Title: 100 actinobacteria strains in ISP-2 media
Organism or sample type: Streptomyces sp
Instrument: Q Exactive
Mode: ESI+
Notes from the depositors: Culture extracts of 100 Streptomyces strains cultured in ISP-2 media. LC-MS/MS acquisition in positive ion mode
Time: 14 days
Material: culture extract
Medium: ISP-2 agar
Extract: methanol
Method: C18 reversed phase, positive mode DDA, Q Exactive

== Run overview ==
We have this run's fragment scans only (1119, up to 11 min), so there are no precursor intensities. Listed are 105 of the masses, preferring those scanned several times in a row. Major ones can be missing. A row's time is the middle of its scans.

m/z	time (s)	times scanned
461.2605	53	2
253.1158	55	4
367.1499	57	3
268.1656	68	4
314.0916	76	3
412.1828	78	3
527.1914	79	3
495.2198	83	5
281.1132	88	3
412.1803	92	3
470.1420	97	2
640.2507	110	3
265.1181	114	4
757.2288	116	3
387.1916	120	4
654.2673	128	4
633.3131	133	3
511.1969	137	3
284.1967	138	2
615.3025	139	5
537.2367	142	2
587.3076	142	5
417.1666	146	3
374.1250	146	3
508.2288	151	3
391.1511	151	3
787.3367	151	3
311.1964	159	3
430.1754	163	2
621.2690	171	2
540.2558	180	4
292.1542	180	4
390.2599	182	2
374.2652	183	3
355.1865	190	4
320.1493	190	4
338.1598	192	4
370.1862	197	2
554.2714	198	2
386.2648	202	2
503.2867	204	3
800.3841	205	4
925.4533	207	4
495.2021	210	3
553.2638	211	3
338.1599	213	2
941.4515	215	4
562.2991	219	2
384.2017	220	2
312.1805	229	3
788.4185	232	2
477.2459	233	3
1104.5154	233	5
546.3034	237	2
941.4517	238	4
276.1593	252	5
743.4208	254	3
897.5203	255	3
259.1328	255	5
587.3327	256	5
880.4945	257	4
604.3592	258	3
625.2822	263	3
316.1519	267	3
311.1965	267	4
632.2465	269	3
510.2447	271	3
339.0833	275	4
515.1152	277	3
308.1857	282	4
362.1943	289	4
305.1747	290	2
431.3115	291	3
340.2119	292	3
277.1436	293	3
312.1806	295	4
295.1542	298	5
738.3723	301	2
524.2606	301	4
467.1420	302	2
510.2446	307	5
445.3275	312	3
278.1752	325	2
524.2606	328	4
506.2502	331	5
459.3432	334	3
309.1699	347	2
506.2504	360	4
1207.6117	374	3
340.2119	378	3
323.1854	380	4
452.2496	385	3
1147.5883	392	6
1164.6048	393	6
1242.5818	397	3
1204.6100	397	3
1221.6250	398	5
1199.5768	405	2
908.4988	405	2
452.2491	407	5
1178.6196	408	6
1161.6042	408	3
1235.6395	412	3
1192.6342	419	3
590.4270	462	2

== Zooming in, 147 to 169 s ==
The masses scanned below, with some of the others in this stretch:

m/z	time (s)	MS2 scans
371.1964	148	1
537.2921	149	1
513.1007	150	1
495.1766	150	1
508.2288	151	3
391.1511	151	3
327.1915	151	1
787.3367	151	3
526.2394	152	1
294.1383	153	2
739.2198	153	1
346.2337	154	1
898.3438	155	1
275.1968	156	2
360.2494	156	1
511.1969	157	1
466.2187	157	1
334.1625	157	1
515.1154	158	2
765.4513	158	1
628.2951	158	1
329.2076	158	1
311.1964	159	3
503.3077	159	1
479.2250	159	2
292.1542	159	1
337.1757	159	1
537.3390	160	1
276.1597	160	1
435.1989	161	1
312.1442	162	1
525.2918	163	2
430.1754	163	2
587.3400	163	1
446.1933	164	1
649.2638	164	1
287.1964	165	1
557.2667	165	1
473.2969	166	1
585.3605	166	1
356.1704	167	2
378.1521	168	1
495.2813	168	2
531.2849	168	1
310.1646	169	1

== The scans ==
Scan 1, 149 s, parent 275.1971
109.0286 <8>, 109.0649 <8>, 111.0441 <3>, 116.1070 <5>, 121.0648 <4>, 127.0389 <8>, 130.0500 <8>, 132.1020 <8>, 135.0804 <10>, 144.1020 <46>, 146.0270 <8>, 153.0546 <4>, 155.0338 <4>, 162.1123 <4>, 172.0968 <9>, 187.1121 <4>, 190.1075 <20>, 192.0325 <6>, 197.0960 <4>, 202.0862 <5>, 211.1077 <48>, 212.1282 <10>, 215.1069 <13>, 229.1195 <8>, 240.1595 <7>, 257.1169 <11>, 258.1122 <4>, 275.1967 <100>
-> Precursor loses H2O + NH3 to 240.1595. By mass alone: 144.1020 C7H14NO2+, 132.1020 C6H14NO2+, 130.0500 C5H8NO3+, 109.0649 C7H9O+. Formula: undetermined. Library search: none.

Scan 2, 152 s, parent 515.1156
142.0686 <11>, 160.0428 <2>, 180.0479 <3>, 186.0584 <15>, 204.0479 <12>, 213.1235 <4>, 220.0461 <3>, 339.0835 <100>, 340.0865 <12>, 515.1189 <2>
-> Precursor loses C6H8O6 to 339.0835. Ranked ion formulas (unconfirmed): C21H27N2O9S2+, score 0.16. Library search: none.

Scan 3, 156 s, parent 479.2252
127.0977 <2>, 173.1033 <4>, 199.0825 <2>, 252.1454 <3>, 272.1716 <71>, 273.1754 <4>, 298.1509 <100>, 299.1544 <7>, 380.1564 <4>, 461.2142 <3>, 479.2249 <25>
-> C24H32N4NaO5+; most likely C24H32N4O5 as [M+Na]+. No structure assigned. Another ion of the same compound would help confirm this. Confidence 0.71.

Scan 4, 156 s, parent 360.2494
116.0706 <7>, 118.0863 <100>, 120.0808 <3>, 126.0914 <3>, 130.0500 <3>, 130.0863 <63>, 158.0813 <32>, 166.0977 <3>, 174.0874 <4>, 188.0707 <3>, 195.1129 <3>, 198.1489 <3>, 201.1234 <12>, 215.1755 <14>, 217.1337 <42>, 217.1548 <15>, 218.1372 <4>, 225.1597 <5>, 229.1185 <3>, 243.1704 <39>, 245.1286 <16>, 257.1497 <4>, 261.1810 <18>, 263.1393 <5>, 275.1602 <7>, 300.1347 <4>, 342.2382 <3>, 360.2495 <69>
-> C17H34N3O5+; most likely C17H33N3O5 as [M+H]+. No structure assigned. Confidence 0.97.
Fragment ions:
  116.0706 C5H10NO2+
  118.0863 C5H12NO2+
  130.0863 C6H12NO2+
  158.0813 C7H12NO3+
  174.0874 C6H12N3O3+
  201.1234 C9H17N2O3+
  215.1755 C11H23N2O2+
  217.1548 C10H21N2O3+
  225.1597 C12H21N2O2+
  243.1704 C12H23N2O3+
  257.1497 C12H21N2O4+
  261.1810 C12H25N2O4+
  275.1602 C12H23N2O5+
  360.2495 C17H34N3O5+ precursor

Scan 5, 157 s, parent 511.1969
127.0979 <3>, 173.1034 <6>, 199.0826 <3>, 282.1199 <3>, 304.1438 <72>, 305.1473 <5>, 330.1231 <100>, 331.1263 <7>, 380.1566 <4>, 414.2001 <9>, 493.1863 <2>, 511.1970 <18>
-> Formula: undetermined. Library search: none.

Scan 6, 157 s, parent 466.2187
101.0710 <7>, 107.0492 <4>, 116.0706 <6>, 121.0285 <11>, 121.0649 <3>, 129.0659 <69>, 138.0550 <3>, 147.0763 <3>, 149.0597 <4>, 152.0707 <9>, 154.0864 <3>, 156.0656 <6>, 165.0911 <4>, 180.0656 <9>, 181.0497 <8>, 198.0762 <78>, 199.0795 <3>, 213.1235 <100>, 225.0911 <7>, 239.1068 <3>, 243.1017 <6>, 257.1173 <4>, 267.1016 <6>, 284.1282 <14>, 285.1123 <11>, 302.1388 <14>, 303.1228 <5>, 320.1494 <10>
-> C22H32N3O8+; most likely C22H31N3O8 as [M+H]+. No structure assigned. Confidence 0.81.
Fragment ions:
  101.0710 C4H9N2O+
  107.0492 C7H7O+
  116.0706 C5H10NO2+
  121.0285 C7H5O2+
  129.0659 C5H9N2O2+
  152.0707 C8H10NO2+
  156.0656 C7H10NO3+
  165.0911 C10H13O2+
  180.0656 C9H10NO3+
  181.0497 C9H9O4+
  198.0762 C9H12NO4+
  213.1235 C10H17N2O3+
  225.0911 C15H13O2+
  243.1017 C15H15O3+
  284.1282 C17H18NO3+
  285.1123 C17H17O4+
  302.1388 C17H20NO4+
  303.1228 C17H19O5+
  320.1494 C17H22NO5+

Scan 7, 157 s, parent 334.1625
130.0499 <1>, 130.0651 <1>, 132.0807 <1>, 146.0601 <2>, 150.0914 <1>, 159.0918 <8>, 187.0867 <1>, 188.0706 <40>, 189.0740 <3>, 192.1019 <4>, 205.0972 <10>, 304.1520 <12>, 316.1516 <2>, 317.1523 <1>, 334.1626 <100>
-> Ion formula C16H25NNaO5+; adduct and structure open. Another ion of the same compound would help confirm this.

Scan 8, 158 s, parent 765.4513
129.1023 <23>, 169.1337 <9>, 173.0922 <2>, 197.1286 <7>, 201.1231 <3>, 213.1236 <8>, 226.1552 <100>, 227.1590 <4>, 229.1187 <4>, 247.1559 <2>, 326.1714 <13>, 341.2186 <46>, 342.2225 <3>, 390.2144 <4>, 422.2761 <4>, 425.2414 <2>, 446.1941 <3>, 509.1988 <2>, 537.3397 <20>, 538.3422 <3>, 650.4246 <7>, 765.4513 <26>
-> C36H61N8O10+; most likely C36H60N8O10 as [M+H]+. No structure assigned. Confidence 0.97. Likely class: Carboxylic acids and derivatives.
Fragment ions:
  129.1023 C6H13N2O+
  169.1337 C9H17N2O+
  197.1286 C10H17N2O2+
  213.1236 C10H17N2O3+
  226.1552 C11H20N3O2+
  650.4246 C32H56N7O7+
  765.4513 C36H61N8O10+ precursor

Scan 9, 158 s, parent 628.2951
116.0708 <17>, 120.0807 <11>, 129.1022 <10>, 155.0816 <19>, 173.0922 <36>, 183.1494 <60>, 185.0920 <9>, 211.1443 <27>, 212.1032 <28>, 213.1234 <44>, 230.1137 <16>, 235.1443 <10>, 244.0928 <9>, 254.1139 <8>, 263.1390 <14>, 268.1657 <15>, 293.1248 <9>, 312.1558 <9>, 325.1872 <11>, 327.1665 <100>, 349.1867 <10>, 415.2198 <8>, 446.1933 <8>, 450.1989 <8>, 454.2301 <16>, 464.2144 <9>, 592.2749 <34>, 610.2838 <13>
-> Precursor loses H2O to 610.2838, 2 H2O to 592.2749. By mass alone: 173.0922 C7H13N2O3+, 155.0816 C7H11N2O2+, 120.0807 C8H10N+, 116.0708 C5H10NO2+. Formula: undetermined. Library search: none.

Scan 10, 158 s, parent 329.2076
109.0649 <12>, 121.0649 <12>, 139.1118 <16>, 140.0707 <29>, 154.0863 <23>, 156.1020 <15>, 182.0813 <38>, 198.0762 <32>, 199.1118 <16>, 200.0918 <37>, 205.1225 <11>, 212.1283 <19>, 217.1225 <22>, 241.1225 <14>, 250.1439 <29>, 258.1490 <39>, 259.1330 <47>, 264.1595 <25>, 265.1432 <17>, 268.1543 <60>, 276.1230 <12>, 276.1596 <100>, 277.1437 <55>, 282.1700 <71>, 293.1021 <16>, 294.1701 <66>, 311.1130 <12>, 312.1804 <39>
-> C16H29N2O5+; most likely C16H25NO5 as [M+NH4]+. No structure assigned. Confidence 0.89.
Fragment ions:
  109.0649 C7H9O+
  121.0649 C8H9O+
  139.1118 C9H15O+
  140.0707 C7H10NO2+
  154.0863 C8H12NO2+
  156.1020 C8H14NO2+
  182.0813 C9H12NO3+
  198.0762 C9H12NO4+
  199.1118 C14H15O+
  200.0918 C9H14NO4+
  205.1225 C13H17O2+
  212.1283 C11H18NO3+
  217.1225 C14H17O2+
  250.1439 C14H20NO3+
  258.1490 C16H20NO2+
  264.1595 C15H22NO3+
  265.1432 C15H21O4+
  268.1543 C14H22NO4+
  276.1596 C16H22NO3+
  282.1700 C15H24NO4+
  294.1701 C16H24NO4+
  312.1804 C16H26NO5+

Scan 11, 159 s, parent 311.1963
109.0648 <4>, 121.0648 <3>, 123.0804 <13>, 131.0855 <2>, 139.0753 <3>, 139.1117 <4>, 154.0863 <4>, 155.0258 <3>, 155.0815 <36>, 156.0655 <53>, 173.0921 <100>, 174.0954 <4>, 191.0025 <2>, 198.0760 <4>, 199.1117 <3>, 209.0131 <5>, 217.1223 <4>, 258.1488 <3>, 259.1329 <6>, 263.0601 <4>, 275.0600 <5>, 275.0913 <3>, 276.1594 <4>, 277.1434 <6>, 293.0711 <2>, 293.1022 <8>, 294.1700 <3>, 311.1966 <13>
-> C16H27N2O4+; most likely C16H26N2O4 as [M+H]+. No structure assigned. Confidence 0.72.
Fragment ions:
  123.0804 C8H11O+
  154.0863 C8H12NO2+
  155.0815 C7H11N2O2+
  156.0655 C7H10NO3+
  173.0921 C7H13N2O3+
  198.0760 C9H12NO4+
  217.1223 C14H17O2+
  311.1966 C16H27N2O4+ precursor

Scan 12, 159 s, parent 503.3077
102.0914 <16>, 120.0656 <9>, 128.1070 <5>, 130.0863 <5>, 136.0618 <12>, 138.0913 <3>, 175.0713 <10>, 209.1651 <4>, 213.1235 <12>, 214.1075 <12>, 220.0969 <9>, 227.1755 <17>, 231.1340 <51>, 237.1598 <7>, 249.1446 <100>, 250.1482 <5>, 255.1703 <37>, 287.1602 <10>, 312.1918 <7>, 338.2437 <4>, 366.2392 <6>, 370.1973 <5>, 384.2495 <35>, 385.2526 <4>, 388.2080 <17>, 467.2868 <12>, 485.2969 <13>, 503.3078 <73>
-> Best ion formula, uncertain: C23H43N4O8+. Confidence 0.84.
Fragment ions:
  102.0914 C5H12NO+
  120.0656 C4H10NO3+
  128.1070 C7H14NO+
  130.0863 C6H12NO2+
  175.0713 C6H11N2O4+
  213.1235 C10H17N2O3+
  214.1075 C10H16NO4+
  220.0969 C12H14NO3+
  227.1755 C12H23N2O2+
  231.1340 C10H19N2O4+
  237.1598 C13H21N2O2+
  249.1446 C10H21N2O5+
  255.1703 C13H23N2O3+
  287.1602 C13H23N2O5+
  312.1918 C15H26N3O4+
  366.2392 C19H32N3O4+
  370.1973 C17H28N3O6+
  384.2495 C19H34N3O5+
  388.2080 C17H30N3O7+
  467.2868 C23H39N4O6+
  485.2969 C23H41N4O7+
  503.3078 C23H43N4O8+ precursor

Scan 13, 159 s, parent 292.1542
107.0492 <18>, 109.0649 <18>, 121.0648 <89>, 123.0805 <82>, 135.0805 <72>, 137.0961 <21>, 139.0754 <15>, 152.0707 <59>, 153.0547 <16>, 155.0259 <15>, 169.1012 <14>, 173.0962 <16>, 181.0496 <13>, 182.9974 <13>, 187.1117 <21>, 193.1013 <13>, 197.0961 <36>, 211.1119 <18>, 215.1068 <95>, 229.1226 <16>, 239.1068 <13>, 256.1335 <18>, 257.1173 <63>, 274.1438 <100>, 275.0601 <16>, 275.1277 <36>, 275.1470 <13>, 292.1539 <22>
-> Ion formula C16H22NO4+; adduct and structure open. Confidence 0.99.
Fragment ions:
  107.0492 C7H7O+
  109.0649 C7H9O+
  121.0648 C8H9O+
  123.0805 C8H11O+
  135.0805 C9H11O+
  137.0961 C9H13O+
  139.0754 C8H11O2+
  152.0707 C8H10NO2+
  153.0547 C8H9O3+
  169.1012 C13H13+
  173.0962 C12H13O+
  181.0496 C9H9O4+
  187.1117 C13H15O+
  193.1013 C15H13+
  197.0961 C14H13O+
  211.1119 C15H15O+
  215.1068 C14H15O2+
  229.1226 C15H17O2+
  239.1068 C16H15O2+
  256.1335 C16H18NO2+
  257.1173 C16H17O3+
  274.1438 C16H20NO3+
  275.1277 C16H19O4+
  292.1539 C16H22NO4+ precursor

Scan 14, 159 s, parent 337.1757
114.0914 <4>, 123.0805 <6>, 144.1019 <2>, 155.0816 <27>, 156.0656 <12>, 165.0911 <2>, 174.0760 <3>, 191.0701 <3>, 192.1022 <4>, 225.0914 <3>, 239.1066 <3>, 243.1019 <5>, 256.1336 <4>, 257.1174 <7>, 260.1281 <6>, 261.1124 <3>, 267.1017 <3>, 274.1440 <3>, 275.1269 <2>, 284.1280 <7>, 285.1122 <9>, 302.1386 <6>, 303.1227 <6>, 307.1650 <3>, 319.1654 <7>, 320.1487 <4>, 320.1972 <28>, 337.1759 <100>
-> Best ion formula, uncertain: C17H25N2O5+. Confidence 0.59.
Fragment ions:
  114.0914 C6H12NO+
  123.0805 C8H11O+
  144.1019 C7H14NO2+
  155.0816 C7H11N2O2+
  156.0656 C7H10NO3+
  165.0911 C10H13O2+
  174.0760 C7H12NO4+
  191.0701 C11H11O3+
  192.1022 C11H14NO2+
  225.0914 C15H13O2+
  239.1066 C16H15O2+
  243.1019 C15H15O3+
  256.1336 C16H18NO2+
  257.1174 C16H17O3+
  260.1281 C15H18NO3+
  261.1124 C15H17O4+
  274.1440 C16H20NO3+
  275.1269 C16H19O4+
  284.1280 C17H18NO3+
  302.1386 C17H20NO4+
  307.1650 C16H23N2O4+
  319.1654 C17H23N2O4+
  320.1487 C17H22NO5+
  337.1759 C17H25N2O5+ precursor

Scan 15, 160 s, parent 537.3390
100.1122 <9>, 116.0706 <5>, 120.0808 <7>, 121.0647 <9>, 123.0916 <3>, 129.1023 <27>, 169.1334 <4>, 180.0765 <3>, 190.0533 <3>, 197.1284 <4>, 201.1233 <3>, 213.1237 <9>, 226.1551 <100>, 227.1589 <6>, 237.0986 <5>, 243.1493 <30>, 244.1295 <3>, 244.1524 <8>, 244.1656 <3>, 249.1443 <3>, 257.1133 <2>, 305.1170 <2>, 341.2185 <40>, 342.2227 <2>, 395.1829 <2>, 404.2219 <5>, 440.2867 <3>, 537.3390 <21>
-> C26H45N6O6+; most likely C26H44N6O6 as [M+H]+. No structure assigned. Confidence 0.94. Likely class: Polypeptides.
Fragment ions:
  100.1122 C6H14N+
  116.0706 C5H10NO2+
  120.0808 C8H10N+
  121.0647 C8H9O+
  129.1023 C6H13N2O+
  169.1334 C9H17N2O+
  213.1237 C10H17N2O3+
  226.1551 C11H20N3O2+
  237.0986 C10H13N4O3+
  243.1493 C15H19N2O+
  341.2185 C16H29N4O4+
  537.3390 C26H45N6O6+ precursor
Structure candidates for C26H44N6O6 [M+H]+, most likely first:
  0.17 CC(C)C(NC(=O)C1CCCN1)C(=O)N1CCCC1C(=O)NC(CCCCN)C(=O)N1CCCC1C(=O)O (in silico)
  0.83 none of these

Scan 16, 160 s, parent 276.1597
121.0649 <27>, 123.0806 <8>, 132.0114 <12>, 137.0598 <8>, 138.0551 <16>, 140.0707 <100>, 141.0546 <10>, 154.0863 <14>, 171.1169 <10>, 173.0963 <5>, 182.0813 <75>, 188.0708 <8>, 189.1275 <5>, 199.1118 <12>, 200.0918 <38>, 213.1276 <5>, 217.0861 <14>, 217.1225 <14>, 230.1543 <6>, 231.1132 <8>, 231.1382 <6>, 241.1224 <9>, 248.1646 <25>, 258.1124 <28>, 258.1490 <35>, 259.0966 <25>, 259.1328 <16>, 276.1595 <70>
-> Comes out with scan 10, and the two masses fit one molecule, C16H25NO5, as [M+NH4]+ there and [M+H-2H2O]+ here. The ion is then C16H22NO3+.
Fragment ions:
  121.0649 C8H9O+
  123.0806 C8H11O+
  137.0598 C8H9O2+
  138.0551 C7H8NO2+
  140.0707 C7H10NO2+
  141.0546 C7H9O3+
  154.0863 C8H12NO2+
  171.1169 C13H15+
  173.0963 C12H13O+
  182.0813 C9H12NO3+
  188.0708 C11H10NO2+
  189.1275 C13H17O+
  199.1118 C14H15O+
  213.1276 C15H17O+
  217.0861 C13H13O3+
  217.1225 C14H17O2+
  230.1543 C15H20NO+
  231.1382 C15H19O2+
  241.1224 C16H17O2+
  248.1646 C15H22NO2+
  258.1490 C16H20NO2+
  259.1328 C16H19O3+
  276.1595 C16H22NO3+ precursor

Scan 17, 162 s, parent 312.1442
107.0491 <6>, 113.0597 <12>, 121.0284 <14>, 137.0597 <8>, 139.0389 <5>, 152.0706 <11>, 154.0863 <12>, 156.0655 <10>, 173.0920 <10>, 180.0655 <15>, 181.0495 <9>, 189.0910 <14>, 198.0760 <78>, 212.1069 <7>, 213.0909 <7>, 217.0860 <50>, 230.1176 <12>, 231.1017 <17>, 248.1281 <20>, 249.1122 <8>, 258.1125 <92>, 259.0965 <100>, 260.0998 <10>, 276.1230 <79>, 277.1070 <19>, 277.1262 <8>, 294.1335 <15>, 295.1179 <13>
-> Ion formula C15H22NO6+; adduct and structure open. Confidence 1.00.
Fragment ions:
  107.0491 C7H7O+
  113.0597 C6H9O2+
  121.0284 C7H5O2+
  137.0597 C8H9O2+
  139.0389 C7H7O3+
  152.0706 C8H10NO2+
  154.0863 C8H12NO2+
  156.0655 C7H10NO3+
  180.0655 C9H10NO3+
  181.0495 C9H9O4+
  189.0910 C12H13O2+
  198.0760 C9H12NO4+
  212.1069 C14H14NO+
  213.0909 C14H13O2+
  217.0860 C13H13O3+
  230.1176 C14H16NO2+
  231.1017 C14H15O3+
  248.1281 C14H18NO3+
  249.1122 C14H17O4+
  258.1125 C15H16NO3+
  259.0965 C15H15O4+
  276.1230 C15H18NO4+
  277.1070 C15H17O5+
  294.1335 C15H20NO5+
  295.1179 C15H19O6+

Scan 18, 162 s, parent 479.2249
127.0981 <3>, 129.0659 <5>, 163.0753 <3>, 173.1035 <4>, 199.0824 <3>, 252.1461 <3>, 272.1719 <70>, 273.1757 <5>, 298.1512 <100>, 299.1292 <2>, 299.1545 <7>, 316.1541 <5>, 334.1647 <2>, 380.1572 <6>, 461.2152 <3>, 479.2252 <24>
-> By mass alone: 129.0659 C5H9N2O2+. Ranked ion formulas (unconfirmed): C21H31N6O7+, score 0.24. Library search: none.

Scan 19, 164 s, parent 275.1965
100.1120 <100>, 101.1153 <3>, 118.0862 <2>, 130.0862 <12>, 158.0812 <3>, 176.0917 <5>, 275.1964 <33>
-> Ion formula C13H27N2O4+; adduct and structure open. Confidence 1.00. Likely class: Peptidomimetics.
Fragment ions:
  100.1120 C6H14N+
  130.0862 C6H12NO2+
  176.0917 C7H14NO4+
  275.1964 C13H27N2O4+ precursor

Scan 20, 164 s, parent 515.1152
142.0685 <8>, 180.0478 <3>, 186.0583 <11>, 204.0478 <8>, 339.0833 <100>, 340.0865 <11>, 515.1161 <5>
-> Precursor loses C6H8O6 to 339.0833. Ranked ion formulas (unconfirmed): C21H27N2O9S2+, score 0.34. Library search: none.

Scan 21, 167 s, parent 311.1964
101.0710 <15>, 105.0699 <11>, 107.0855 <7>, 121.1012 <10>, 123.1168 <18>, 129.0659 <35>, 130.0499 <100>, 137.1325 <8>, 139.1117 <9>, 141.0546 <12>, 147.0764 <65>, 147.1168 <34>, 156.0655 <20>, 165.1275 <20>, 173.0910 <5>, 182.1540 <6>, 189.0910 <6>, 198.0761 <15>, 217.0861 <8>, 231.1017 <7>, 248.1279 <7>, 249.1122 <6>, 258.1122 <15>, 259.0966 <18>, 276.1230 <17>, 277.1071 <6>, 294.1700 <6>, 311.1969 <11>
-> C16H27N2O4+; most likely C16H26N2O4 as [M+H]+. No structure assigned. Confidence 0.83. Likely class: Carboxylic acids and derivatives.
Fragment ions:
  101.0710 C4H9N2O+
  105.0699 C8H9+
  107.0855 C8H11+
  121.1012 C9H13+
  123.1168 C9H15+
  129.0659 C5H9N2O2+
  130.0499 C5H8NO3+
  137.1325 C10H17+
  139.1117 C9H15O+
  141.0546 C7H9O3+
  147.0764 C5H11N2O3+
  147.1168 C11H15+
  156.0655 C7H10NO3+
  165.1275 C11H17O+
  182.1540 C11H20NO+
  198.0761 C9H12NO4+
  248.1279 C14H18NO3+
  294.1700 C16H24NO4+
  311.1969 C16H27N2O4+ precursor

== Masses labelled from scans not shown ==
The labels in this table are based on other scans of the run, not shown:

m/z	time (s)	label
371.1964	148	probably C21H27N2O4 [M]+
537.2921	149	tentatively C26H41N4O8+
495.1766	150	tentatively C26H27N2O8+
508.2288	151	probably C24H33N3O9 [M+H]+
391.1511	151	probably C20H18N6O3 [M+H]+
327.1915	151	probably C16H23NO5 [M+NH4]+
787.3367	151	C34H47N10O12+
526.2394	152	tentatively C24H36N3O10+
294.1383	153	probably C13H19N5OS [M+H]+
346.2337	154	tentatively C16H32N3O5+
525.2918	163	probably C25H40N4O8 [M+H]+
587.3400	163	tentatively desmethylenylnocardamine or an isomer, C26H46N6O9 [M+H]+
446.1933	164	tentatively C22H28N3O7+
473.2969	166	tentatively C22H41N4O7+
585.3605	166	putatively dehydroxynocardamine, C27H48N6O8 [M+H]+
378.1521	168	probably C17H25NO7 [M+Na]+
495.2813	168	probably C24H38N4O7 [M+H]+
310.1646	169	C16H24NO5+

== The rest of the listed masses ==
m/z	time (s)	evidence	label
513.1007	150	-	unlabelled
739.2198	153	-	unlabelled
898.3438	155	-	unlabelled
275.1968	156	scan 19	C13H27N2O4+
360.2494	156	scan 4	probably C17H33N3O5 [M+H]+
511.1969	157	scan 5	unlabelled
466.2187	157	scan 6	probably C22H31N3O8 [M+H]+
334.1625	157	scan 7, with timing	probably [M+Na]+ of the molecule that gives 329.2076 (C16H25NO5)
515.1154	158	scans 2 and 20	unlabelled
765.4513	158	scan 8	probably C36H60N8O10 [M+H]+
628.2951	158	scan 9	unlabelled
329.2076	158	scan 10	probably C16H25NO5 [M+NH4]+
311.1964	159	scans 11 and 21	probably C16H26N2O4 [M+H]+
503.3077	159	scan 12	tentatively C23H43N4O8+
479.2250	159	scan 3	probably C24H32N4O5 [M+Na]+
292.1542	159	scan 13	C16H22NO4+
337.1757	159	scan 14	tentatively C17H25N2O5+
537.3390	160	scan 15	probably C26H44N6O6 [M+H]+
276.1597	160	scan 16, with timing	probably [M+H-2H2O]+ of the molecule that gives 329.2076 (C16H25NO5)
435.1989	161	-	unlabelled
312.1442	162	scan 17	C15H22NO6+
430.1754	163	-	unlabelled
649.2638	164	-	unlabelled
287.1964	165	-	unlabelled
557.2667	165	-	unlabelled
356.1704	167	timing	probably [M+H]+ of the molecule that gives 378.1521 (C17H25NO7)
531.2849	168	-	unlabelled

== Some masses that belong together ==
- At 158 s, 3 masses probably come from one molecule, C16H25NO5: 329.2076 [M+NH4]+, 334.1625 [M+Na]+ and 276.1597 [M+H-2H2O]+.
- At 168 s, 2 masses probably come from one molecule, C17H25NO7: 378.1521 [M+Na]+ and 356.1704 [M+H]+.